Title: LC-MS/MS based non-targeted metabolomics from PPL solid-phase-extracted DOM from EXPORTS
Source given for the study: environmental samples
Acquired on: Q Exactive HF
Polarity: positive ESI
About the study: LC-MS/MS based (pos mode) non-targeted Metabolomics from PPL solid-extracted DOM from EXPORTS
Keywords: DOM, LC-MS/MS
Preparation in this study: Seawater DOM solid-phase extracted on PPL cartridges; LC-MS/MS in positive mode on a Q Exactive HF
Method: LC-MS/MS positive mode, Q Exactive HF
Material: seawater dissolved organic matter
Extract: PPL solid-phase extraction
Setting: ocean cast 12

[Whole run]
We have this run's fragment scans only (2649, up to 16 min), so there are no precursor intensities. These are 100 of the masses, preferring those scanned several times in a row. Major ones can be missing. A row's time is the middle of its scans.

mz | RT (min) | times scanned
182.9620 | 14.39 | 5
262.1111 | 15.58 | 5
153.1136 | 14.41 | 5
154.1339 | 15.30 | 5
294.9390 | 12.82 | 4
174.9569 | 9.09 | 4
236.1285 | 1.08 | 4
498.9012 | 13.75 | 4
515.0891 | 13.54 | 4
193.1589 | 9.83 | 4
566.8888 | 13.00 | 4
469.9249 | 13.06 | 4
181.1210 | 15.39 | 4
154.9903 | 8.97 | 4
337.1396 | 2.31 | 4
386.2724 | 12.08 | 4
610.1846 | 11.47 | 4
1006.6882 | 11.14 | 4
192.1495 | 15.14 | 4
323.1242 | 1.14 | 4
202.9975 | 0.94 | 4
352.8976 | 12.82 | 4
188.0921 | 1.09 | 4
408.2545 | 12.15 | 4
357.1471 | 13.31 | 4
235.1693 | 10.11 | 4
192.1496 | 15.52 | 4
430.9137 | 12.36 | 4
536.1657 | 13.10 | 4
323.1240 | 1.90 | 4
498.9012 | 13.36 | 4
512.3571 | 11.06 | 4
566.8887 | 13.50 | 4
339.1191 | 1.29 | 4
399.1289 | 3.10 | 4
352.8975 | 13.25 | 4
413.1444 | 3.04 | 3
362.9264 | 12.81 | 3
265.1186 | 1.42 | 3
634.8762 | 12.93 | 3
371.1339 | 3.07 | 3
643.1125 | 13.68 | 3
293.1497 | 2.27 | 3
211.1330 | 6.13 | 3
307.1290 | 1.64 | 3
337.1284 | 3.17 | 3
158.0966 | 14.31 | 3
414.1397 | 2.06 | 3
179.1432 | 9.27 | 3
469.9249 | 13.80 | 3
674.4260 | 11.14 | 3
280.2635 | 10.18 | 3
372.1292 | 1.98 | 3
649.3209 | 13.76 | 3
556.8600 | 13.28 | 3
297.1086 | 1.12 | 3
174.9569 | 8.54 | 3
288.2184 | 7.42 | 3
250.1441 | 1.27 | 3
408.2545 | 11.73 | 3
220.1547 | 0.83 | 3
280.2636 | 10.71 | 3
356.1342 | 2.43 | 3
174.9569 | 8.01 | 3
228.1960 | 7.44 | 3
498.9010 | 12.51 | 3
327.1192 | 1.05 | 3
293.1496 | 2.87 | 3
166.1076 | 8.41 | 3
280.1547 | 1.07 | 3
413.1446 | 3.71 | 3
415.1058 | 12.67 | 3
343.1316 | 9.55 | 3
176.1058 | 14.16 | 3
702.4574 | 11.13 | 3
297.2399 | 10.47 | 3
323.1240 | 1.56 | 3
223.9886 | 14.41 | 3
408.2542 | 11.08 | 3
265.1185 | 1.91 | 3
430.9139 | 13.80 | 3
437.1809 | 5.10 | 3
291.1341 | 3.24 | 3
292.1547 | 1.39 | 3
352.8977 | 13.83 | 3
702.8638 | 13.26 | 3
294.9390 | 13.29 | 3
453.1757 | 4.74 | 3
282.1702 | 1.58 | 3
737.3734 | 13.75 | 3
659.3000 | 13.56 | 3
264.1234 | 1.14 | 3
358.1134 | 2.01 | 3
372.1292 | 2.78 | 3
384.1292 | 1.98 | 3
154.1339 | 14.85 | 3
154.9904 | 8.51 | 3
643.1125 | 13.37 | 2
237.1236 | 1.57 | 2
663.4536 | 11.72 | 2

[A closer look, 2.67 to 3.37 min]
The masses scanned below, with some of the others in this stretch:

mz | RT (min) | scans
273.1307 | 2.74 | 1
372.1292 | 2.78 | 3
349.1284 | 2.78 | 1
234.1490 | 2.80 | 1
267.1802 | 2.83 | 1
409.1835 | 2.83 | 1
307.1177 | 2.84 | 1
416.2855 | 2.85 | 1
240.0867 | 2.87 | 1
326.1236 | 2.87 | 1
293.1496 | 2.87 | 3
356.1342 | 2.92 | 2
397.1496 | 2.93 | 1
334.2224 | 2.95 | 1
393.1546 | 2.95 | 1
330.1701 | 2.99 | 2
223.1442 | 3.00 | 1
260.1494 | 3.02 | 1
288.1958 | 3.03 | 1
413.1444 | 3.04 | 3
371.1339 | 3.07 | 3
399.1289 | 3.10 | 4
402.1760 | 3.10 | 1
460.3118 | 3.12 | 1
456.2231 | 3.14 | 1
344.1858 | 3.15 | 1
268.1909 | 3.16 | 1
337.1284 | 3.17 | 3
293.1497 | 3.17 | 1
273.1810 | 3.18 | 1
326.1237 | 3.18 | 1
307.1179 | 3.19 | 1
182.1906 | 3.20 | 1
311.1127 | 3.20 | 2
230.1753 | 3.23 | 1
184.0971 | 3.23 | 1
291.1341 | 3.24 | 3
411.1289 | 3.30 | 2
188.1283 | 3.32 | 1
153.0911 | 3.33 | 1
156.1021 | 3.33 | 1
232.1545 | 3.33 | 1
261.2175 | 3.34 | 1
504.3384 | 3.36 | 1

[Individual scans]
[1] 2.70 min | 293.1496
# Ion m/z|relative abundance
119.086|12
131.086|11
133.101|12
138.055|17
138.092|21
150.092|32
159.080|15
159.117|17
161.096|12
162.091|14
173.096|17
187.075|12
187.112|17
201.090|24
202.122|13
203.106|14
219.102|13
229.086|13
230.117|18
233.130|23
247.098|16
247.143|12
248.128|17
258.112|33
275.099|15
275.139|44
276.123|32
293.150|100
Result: Ion formula C15H21N2O4+; adduct and structure open.
Assigned peaks: 293.150 C15H21N2O4+ (precursor); 258.112 C15H16NO3+ loss of H2O + NH3; 233.130 C13H17N2O2+ loss of C2H4O2; 230.117 C14H16NO2+ loss of CH5NO2; 219.102 C13H15O3+ loss of C2H6N2O; 203.106 C13H15O2+ loss of C2H6N2O2; 202.122 C13H16NO+ loss of C2H5NO3; 187.112 C13H15O+; 187.075 C12H11O2+; 173.096 C12H13O+; 162.091 C10H12NO+; 161.096 C11H13O+; 159.117 C12H15+; 159.080 C11H11O+; 150.092 C9H12NO+; 138.092 C8H12NO+; 138.055 C7H8NO2+; 133.101 C10H13+; 131.086 C10H11+; 119.086 C9H11+
Possible structures for C15H20N2O4 [M+H]+ (probability): Bripiodionen, CC(C)C1OC(=C2C(=O)C(CC(N)=O)N=C2O)C=CC1C (0.11); Epiderstatin, CC1CC(C)C(O)=NC1=CC(=O)CC1CC(=O)N=C(O)C1 (0.11); not listed (0.78)

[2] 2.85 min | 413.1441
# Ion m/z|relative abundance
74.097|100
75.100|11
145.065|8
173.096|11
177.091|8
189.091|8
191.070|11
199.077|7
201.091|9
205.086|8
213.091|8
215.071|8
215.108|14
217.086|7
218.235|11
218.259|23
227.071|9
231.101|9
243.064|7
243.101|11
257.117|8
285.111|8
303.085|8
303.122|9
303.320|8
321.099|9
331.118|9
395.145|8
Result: Best ion formula, uncertain: C19H25O10+. Some main peaks are unassigned, so the spectrum may be mixed.

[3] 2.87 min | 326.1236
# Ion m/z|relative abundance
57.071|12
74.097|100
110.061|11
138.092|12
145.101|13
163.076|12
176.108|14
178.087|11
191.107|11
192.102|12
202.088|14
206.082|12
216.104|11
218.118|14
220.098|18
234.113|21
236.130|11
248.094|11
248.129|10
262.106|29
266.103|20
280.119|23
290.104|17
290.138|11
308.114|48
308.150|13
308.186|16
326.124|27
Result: Ion C15H20NO7+, likely [M+H]+ of C15H19NO7; structure open.
Assigned peaks: 326.124 C15H20NO7+ (precursor); 308.114 C15H18NO6+ loss of H2O; 290.104 C15H16NO5+ loss of 2 H2O; 280.119 C14H18NO5+ loss of CH2O2; 266.103 C13H16NO5+ loss of C2H4O2; 248.129 C14H18NO3+ loss of CH2O4; 234.113 C13H16NO3+ loss of C2H4O4; 220.098 C12H14NO3+; 218.118 C13H16NO2+; 206.082 C11H12NO3+; 202.088 C12H12NO2+; 192.102 C11H14NO2+; 191.107 C12H15O2+; 178.087 C10H12NO2+; 176.108 C11H14NO+; 163.076 C10H11O2+; 145.101 C11H13+; 138.092 C8H12NO+; 110.061 C6H8NO+; 74.097 C4H12N+; 57.071 C4H9+

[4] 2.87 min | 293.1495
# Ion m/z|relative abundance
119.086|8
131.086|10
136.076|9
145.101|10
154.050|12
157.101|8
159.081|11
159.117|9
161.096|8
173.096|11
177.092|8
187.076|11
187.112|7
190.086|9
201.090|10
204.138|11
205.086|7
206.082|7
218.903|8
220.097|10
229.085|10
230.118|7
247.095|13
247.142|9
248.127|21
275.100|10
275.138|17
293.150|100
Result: Ion formula C15H21N2O4+; adduct and structure open. A better scan would help confirm this.
Assigned peaks: 293.150 C15H21N2O4+ (precursor); 230.118 C14H16NO2+ loss of CH5NO2; 220.097 C12H14NO3+ loss of C3H7NO; 206.082 C11H12NO3+ loss of C4H9NO; 205.086 C12H13O3+ loss of C3H8N2O; 190.086 C11H12NO2+; 187.112 C13H15O+; 187.076 C12H11O2+; 177.092 C11H13O2+; 173.096 C12H13O+; 161.096 C11H13O+; 159.117 C12H15+; 159.081 C11H11O+; 157.101 C12H13+; 154.050 C7H8NO3+; 145.101 C11H13+; 136.076 C8H10NO+; 131.086 C10H11+; 119.086 C9H11+
Possible structures for C15H20N2O4 [M+H]+ (probability): Bripiodionen, CC(C)C1OC(=C2C(=O)C(CC(N)=O)N=C2O)C=CC1C (0.10); Epiderstatin, CC1CC(C)C(O)=NC1=CC(=O)CC1CC(=O)N=C(O)C1 (0.09); not listed (0.81)

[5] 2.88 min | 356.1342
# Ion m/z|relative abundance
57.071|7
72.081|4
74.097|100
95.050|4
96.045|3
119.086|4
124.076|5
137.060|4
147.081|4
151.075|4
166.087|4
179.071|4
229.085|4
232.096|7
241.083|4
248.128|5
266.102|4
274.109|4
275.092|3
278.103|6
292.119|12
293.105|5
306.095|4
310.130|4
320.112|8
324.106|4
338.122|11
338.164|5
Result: Ion formula C16H22NO8+; adduct and structure open.
Assigned peaks: 292.119 C15H18NO5+ loss of CH2O2 + H2O; 278.103 C14H16NO5+ loss of C2H6O3; 274.109 C15H16NO4+; 248.128 C14H18NO3+; 179.071 C10H11O3+; 124.076 C7H10NO+; 95.050 C6H7O+; 74.097 C4H12N+; 72.081 C4H10N+; 57.071 C4H9+

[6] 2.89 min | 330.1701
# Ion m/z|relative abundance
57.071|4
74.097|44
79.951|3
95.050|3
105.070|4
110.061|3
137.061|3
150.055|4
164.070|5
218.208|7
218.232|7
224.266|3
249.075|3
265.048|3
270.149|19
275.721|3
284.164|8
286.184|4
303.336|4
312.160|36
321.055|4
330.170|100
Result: Ion formula C19H24NO4+; adduct and structure open.
Assigned peaks: 330.170 C19H24NO4+ (precursor); 312.160 C19H22NO3+ loss of H2O; 150.055 C8H8NO2+; 137.061 C8H9O2+; 110.061 C6H8NO+; 105.070 C8H9+; 95.050 C6H7O+; 74.097 C4H12N+; 57.071 C4H9+

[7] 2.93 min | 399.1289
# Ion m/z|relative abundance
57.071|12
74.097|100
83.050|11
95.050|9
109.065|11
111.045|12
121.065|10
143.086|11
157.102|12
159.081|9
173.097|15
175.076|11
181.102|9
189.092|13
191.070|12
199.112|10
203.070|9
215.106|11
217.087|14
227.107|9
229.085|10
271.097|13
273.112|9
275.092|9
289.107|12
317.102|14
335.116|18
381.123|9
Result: Best ion formula, uncertain: C18H23O10+. A better scan would help confirm this.
Assigned peaks: 317.102 C17H17O6+; 289.107 C16H17O5+; 275.092 C15H15O5+; 273.112 C16H17O4+; 271.097 C16H15O4+; 227.107 C15H15O2+; 217.087 C13H13O3+; 215.106 C14H15O2+; 203.070 C12H11O3+; 199.112 C14H15O+; 189.092 C12H13O2+; 181.102 C14H13+; 175.076 C11H11O2+; 173.097 C12H13O+; 159.081 C11H11O+; 157.102 C12H13+; 143.086 C11H11+; 121.065 C8H9O+; 111.045 C6H7O2+; 109.065 C7H9O+; 95.050 C6H7O+; 83.050 C5H7O+; 57.071 C4H9+

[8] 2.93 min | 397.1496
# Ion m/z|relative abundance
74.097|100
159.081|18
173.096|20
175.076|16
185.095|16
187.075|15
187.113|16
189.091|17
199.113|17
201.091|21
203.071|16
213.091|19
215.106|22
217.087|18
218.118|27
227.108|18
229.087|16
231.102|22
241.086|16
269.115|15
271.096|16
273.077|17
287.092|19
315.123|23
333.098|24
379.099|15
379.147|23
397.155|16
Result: Best ion formula, uncertain: C19H25O9+.
Assigned peaks: 397.155 C19H25O9+ (precursor); 333.098 C17H17O7+; 315.123 C18H19O5+; 287.092 C16H15O5+; 231.102 C14H15O3+; 229.087 C14H13O3+; 227.108 C15H15O2+; 217.087 C13H13O3+; 203.071 C12H11O3+; 201.091 C13H13O2+; 199.113 C14H15O+; 189.091 C12H13O2+; 187.113 C13H15O+; 175.076 C11H11O2+; 173.096 C12H13O+; 159.081 C11H11O+
Possible structures for C19H24O9 [M+H]+ (probability): CC(=O)OCC12C(C=C(C)C(=O)C1O)OC1C(O)C(OC(C)=O)C2(C)C12CO2 (0.29); CC1=CC2OC3C(OC(=O)CCC(=O)O)CC(C)(C34CO4)C2(CO)C(O)C1=O (0.13); CC(=O)OC1C(=O)C(C)=CC2OC3C(O)C(OC(C)=O)C(C)(C34CO4)C21CO (0.05); not listed (0.53)

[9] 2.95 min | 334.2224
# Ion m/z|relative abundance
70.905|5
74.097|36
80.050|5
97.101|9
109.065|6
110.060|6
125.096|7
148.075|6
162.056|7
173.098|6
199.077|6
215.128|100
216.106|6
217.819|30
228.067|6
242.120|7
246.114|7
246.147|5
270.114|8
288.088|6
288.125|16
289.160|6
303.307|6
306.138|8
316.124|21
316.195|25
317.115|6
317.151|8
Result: Best ion formula, uncertain: C16H32NO6+.
Assigned peaks: 215.128 C11H19O4+; 162.056 C9H8NO2+; 148.075 C9H10NO+; 125.096 C8H13O+; 110.060 C6H8NO+; 109.065 C7H9O+; 97.101 C7H13+; 80.050 C5H6N+; 74.097 C4H12N+

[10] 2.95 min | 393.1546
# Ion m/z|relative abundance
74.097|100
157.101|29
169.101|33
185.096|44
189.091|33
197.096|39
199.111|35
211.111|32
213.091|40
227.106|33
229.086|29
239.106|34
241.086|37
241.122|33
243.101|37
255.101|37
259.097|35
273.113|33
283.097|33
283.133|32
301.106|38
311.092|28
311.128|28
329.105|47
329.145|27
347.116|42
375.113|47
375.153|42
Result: Ion C20H25O8+, likely [M+H]+ of C20H24O8; structure open. A better scan would help confirm this.
Assigned peaks: 311.092 C18H15O5+; 283.133 C18H19O3+; 283.097 C17H15O4+; 273.113 C16H17O4+; 259.097 C15H15O4+; 241.086 C15H13O3+; 229.086 C14H13O3+; 213.091 C14H13O2+; 197.096 C14H13O+; 189.091 C12H13O2+; 185.096 C13H13O+; 169.101 C13H13+; 157.101 C12H13+

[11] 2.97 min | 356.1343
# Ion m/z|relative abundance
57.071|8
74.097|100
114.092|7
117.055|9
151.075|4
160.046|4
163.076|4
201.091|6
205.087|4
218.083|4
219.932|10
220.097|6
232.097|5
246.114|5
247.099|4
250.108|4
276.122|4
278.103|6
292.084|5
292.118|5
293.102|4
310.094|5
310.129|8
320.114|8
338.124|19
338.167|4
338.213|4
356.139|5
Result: Ion formula C16H22NO8+; adduct and structure open.
Assigned peaks: 356.139 C16H22NO8+ (precursor); 338.124 C16H20NO7+ loss of H2O; 320.114 C16H18NO6+ loss of 2 H2O; 310.129 C15H20NO6+ loss of CH2O2; 310.094 C14H16NO7+ loss of C2H6O; 292.118 C15H18NO5+ loss of CH2O2 + H2O; 278.103 C14H16NO5+ loss of C2H6O3; 250.108 C13H16NO4+; 246.114 C14H16NO3+; 232.097 C13H14NO3+; 220.097 C12H14NO3+; 218.083 C12H12NO3+; 205.087 C12H13O3+; 201.091 C13H13O2+; 163.076 C10H11O2+; 151.075 C9H11O2+; 117.055 C5H9O3+; 114.092 C6H12NO+; 74.097 C4H12N+; 57.071 C4H9+

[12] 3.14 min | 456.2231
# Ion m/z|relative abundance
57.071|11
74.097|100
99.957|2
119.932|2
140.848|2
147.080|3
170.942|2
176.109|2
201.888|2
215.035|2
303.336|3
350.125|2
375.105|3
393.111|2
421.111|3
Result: Low-mass fragments fit 74.097 C4H12N+. Tentative formulas, best first: C22H34NO9+ 0.21.

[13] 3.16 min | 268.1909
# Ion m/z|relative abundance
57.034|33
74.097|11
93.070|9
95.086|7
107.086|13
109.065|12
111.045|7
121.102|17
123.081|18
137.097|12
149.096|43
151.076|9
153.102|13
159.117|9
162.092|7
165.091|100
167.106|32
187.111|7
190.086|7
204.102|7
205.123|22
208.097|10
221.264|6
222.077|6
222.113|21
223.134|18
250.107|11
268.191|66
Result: Ion C15H26NO3+, likely [M+NH4]+ of C15H22O3; structure open.
Assigned peaks: 268.191 C15H26NO3+ (precursor); 223.134 C13H19O3+ loss of C2H7N; 205.123 C13H17O2+; 167.106 C10H15O2+; 165.091 C10H13O2+; 159.117 C12H15+; 151.076 C9H11O2+; 149.096 C10H13O+; 137.097 C9H13O+; 123.081 C8H11O+; 121.102 C9H13+; 111.045 C6H7O2+; 109.065 C7H9O+; 107.086 C8H11+; 95.086 C7H11+; 93.070 C7H9+; 57.034 C3H5O+

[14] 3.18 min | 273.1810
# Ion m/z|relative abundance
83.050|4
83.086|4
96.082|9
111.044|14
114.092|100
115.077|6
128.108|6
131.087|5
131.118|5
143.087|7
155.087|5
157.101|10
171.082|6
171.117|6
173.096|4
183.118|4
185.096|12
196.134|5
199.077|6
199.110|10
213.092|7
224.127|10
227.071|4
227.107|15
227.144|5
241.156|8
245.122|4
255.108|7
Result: Ion formula C13H25N2O4+; adduct and structure open. Likely class: Fatty Acyls.
Assigned peaks: 241.156 C12H21N2O3+ loss of CH4O; 196.134 C11H18NO2+ loss of C2H7NO2; 157.101 C12H13+; 155.087 C12H11+; 143.087 C11H11+; 131.118 C6H15N2O+; 131.087 C10H11+; 128.108 C7H14NO+; 115.077 C6H11O2+; 114.092 C6H12NO+; 111.044 C6H7O2+; 96.082 C6H10N+; 83.050 C5H7O+

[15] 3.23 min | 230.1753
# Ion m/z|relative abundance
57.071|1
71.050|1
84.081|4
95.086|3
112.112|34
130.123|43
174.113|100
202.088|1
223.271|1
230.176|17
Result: [M+H]+ of C12H23NO3, probably Icaridin, CCC(C)OC(=O)N1CCCCC1CCO. Likely class: Piperidines.
Assigned peaks: 230.176 C12H24NO3+ (precursor); 174.113 C8H16NO3+ from *OC(=O)N1CCCCC1CCO; 130.123 C7H16NO+ from *N1CCCCC1CCO; 112.112 C7H14N+
Possible structures for C12H23NO3 [M+H]+ (probability): Icaridin, CCC(C)OC(=O)N1CCCCC1CCO (0.81); not listed (0.19)

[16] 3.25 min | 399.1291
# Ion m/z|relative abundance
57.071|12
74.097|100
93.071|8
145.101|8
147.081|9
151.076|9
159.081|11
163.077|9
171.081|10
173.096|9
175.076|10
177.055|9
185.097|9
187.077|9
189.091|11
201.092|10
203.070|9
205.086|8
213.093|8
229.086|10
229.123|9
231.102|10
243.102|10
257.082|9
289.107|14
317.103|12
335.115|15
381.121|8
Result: Ion C18H23O10+, likely [M+H]+ of C18H22O10; structure open. Some main peaks are unassigned, so the spectrum may be mixed.

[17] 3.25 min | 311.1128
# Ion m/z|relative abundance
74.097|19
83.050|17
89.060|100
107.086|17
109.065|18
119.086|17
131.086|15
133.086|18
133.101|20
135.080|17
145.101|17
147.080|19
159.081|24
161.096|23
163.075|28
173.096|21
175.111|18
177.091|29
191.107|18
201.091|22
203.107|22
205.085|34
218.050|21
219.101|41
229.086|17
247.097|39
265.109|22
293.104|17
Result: Ion C15H19O7+, likely [M+H]+ of C15H18O7; structure open.
Assigned peaks: 247.097 C14H15O4+ loss of CH2O2 + H2O; 229.086 C14H13O3+; 203.107 C13H15O2+; 191.107 C12H15O2+; 177.091 C11H13O2+; 175.111 C12H15O+; 173.096 C12H13O+; 161.096 C11H13O+; 159.081 C11H11O+; 147.080 C10H11O+; 145.101 C11H13+; 135.080 C9H11O+; 133.101 C10H13+; 133.086 C6H13O3+; 131.086 C10H11+; 119.086 C9H11+; 109.065 C7H9O+; 107.086 C8H11+; 89.060 C4H9O2+; 83.050 C5H7O+

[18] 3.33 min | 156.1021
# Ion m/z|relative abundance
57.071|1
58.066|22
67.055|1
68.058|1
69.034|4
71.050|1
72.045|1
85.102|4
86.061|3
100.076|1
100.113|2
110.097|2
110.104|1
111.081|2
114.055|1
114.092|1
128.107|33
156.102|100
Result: Ion C8H14NO2+, likely [M+H]+ of C8H13NO2; structure open.
Assigned peaks: 156.102 C8H14NO2+ (precursor); 128.107 C7H14NO+ loss of CO; 111.081 C7H11O+ loss of CH3NO; 110.097 C7H12N+ loss of CH2O2; 100.113 C6H14N+ loss of C2O2; 86.061 C4H8NO+ loss of C4H6O; 85.102 C6H13+ loss of C2HNO2; 69.034 C4H5O+ loss of C4H9NO; 58.066 C3H8N+ loss of C5H6O2
Possible structures for C8H13NO2 [M+H]+ (probability): 3,3,4,4-tetramethylpyrrolidine-2,5-dione, CC1(C)C(=O)NC(=O)C1(C)C (0.12); 3-methyl-4-propan-2-ylpyrrolidine-2,5-dione, CC(C)C1C(=O)NC(=O)C1C (0.03); not listed (0.85)

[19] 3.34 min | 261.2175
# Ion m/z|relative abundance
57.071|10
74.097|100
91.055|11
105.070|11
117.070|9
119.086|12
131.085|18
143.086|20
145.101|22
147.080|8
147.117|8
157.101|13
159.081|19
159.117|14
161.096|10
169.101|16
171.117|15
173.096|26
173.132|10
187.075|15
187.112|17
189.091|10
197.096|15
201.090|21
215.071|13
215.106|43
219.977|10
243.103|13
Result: Best ion formula, uncertain: C13H29N2O3+. A better scan would help confirm this. Some main peaks are unassigned, so the spectrum may be mixed.

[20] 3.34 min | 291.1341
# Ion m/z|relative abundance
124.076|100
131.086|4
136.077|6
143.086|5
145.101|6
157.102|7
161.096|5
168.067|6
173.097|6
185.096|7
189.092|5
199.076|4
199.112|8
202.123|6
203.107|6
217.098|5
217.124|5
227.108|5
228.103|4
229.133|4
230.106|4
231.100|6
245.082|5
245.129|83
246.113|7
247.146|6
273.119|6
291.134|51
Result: Ion C15H19N2O4+, likely [M+H]+ of C15H18N2O4; structure open.
Assigned peaks: 291.134 C15H19N2O4+ (precursor); 246.113 C14H16NO3+ loss of CH3NO; 245.129 C14H17N2O2+ loss of CH2O2; 245.082 C14H13O4+ loss of CH6N2; 228.103 C14H14NO2+ loss of CH5NO2; 217.124 C14H17O2+ loss of CH2N2O2; 217.098 C12H13N2O2+ loss of C3H6O2; 203.107 C13H15O2+ loss of C2H4N2O2; 202.123 C13H16NO+ loss of C2H3NO3; 199.112 C14H15O+ loss of CH4N2O3; 199.076 C13H11O2+ loss of C2H8N2O2; 189.092 C12H13O2+; 185.096 C13H13O+; 173.097 C12H13O+; 161.096 C11H13O+; 157.102 C12H13+; 145.101 C11H13+; 143.086 C11H11+; 136.077 C8H10NO+; 131.086 C10H11+; 124.076 C7H10NO+

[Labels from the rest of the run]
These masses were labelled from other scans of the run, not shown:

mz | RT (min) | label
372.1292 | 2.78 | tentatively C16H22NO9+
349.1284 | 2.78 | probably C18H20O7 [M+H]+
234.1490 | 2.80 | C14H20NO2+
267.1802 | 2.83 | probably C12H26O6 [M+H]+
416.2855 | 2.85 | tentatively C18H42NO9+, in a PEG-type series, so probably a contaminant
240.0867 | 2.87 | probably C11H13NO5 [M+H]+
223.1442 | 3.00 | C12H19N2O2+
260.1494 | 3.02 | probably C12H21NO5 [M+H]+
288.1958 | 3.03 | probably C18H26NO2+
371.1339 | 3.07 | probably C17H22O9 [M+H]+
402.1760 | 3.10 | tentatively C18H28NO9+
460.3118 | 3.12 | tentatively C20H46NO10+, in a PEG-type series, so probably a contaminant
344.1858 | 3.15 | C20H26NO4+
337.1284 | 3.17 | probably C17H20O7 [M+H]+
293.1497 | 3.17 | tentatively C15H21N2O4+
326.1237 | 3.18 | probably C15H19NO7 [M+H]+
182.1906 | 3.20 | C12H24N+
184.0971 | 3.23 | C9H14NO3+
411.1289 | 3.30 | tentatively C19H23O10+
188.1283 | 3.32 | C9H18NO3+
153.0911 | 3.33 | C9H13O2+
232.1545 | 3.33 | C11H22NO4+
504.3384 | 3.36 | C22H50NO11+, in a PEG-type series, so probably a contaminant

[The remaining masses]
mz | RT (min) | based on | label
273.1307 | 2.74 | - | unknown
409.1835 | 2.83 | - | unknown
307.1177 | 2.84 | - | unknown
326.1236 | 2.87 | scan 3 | probably C15H19NO7 [M+H]+
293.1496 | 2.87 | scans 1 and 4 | C15H21N2O4+
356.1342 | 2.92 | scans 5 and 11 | C16H22NO8+
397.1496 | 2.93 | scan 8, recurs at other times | tentatively C19H25O9+ (perhaps background, or a peak's tail)
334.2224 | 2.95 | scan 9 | tentatively C16H32NO6+
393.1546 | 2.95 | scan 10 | probably C20H24O8 [M+H]+
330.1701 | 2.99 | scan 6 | C19H24NO4+
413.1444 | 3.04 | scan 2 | tentatively C19H25O10+ (the spectrum may be mixed)
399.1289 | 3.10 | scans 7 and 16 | probably C18H22O10 [M+H]+ (the spectrum may be mixed)
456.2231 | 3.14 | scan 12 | unknown
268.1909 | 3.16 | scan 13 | probably C15H22O3 [M+NH4]+
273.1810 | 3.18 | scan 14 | C13H25N2O4+
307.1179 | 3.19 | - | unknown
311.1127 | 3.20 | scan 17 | probably C15H18O7 [M+H]+
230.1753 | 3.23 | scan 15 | likely Icaridin, C12H23NO3 [M+H]+
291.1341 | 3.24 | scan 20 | probably C15H18N2O4 [M+H]+
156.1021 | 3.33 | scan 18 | probably C8H13NO2 [M+H]+
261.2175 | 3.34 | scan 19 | tentatively C13H29N2O3+ (the spectrum may be mixed)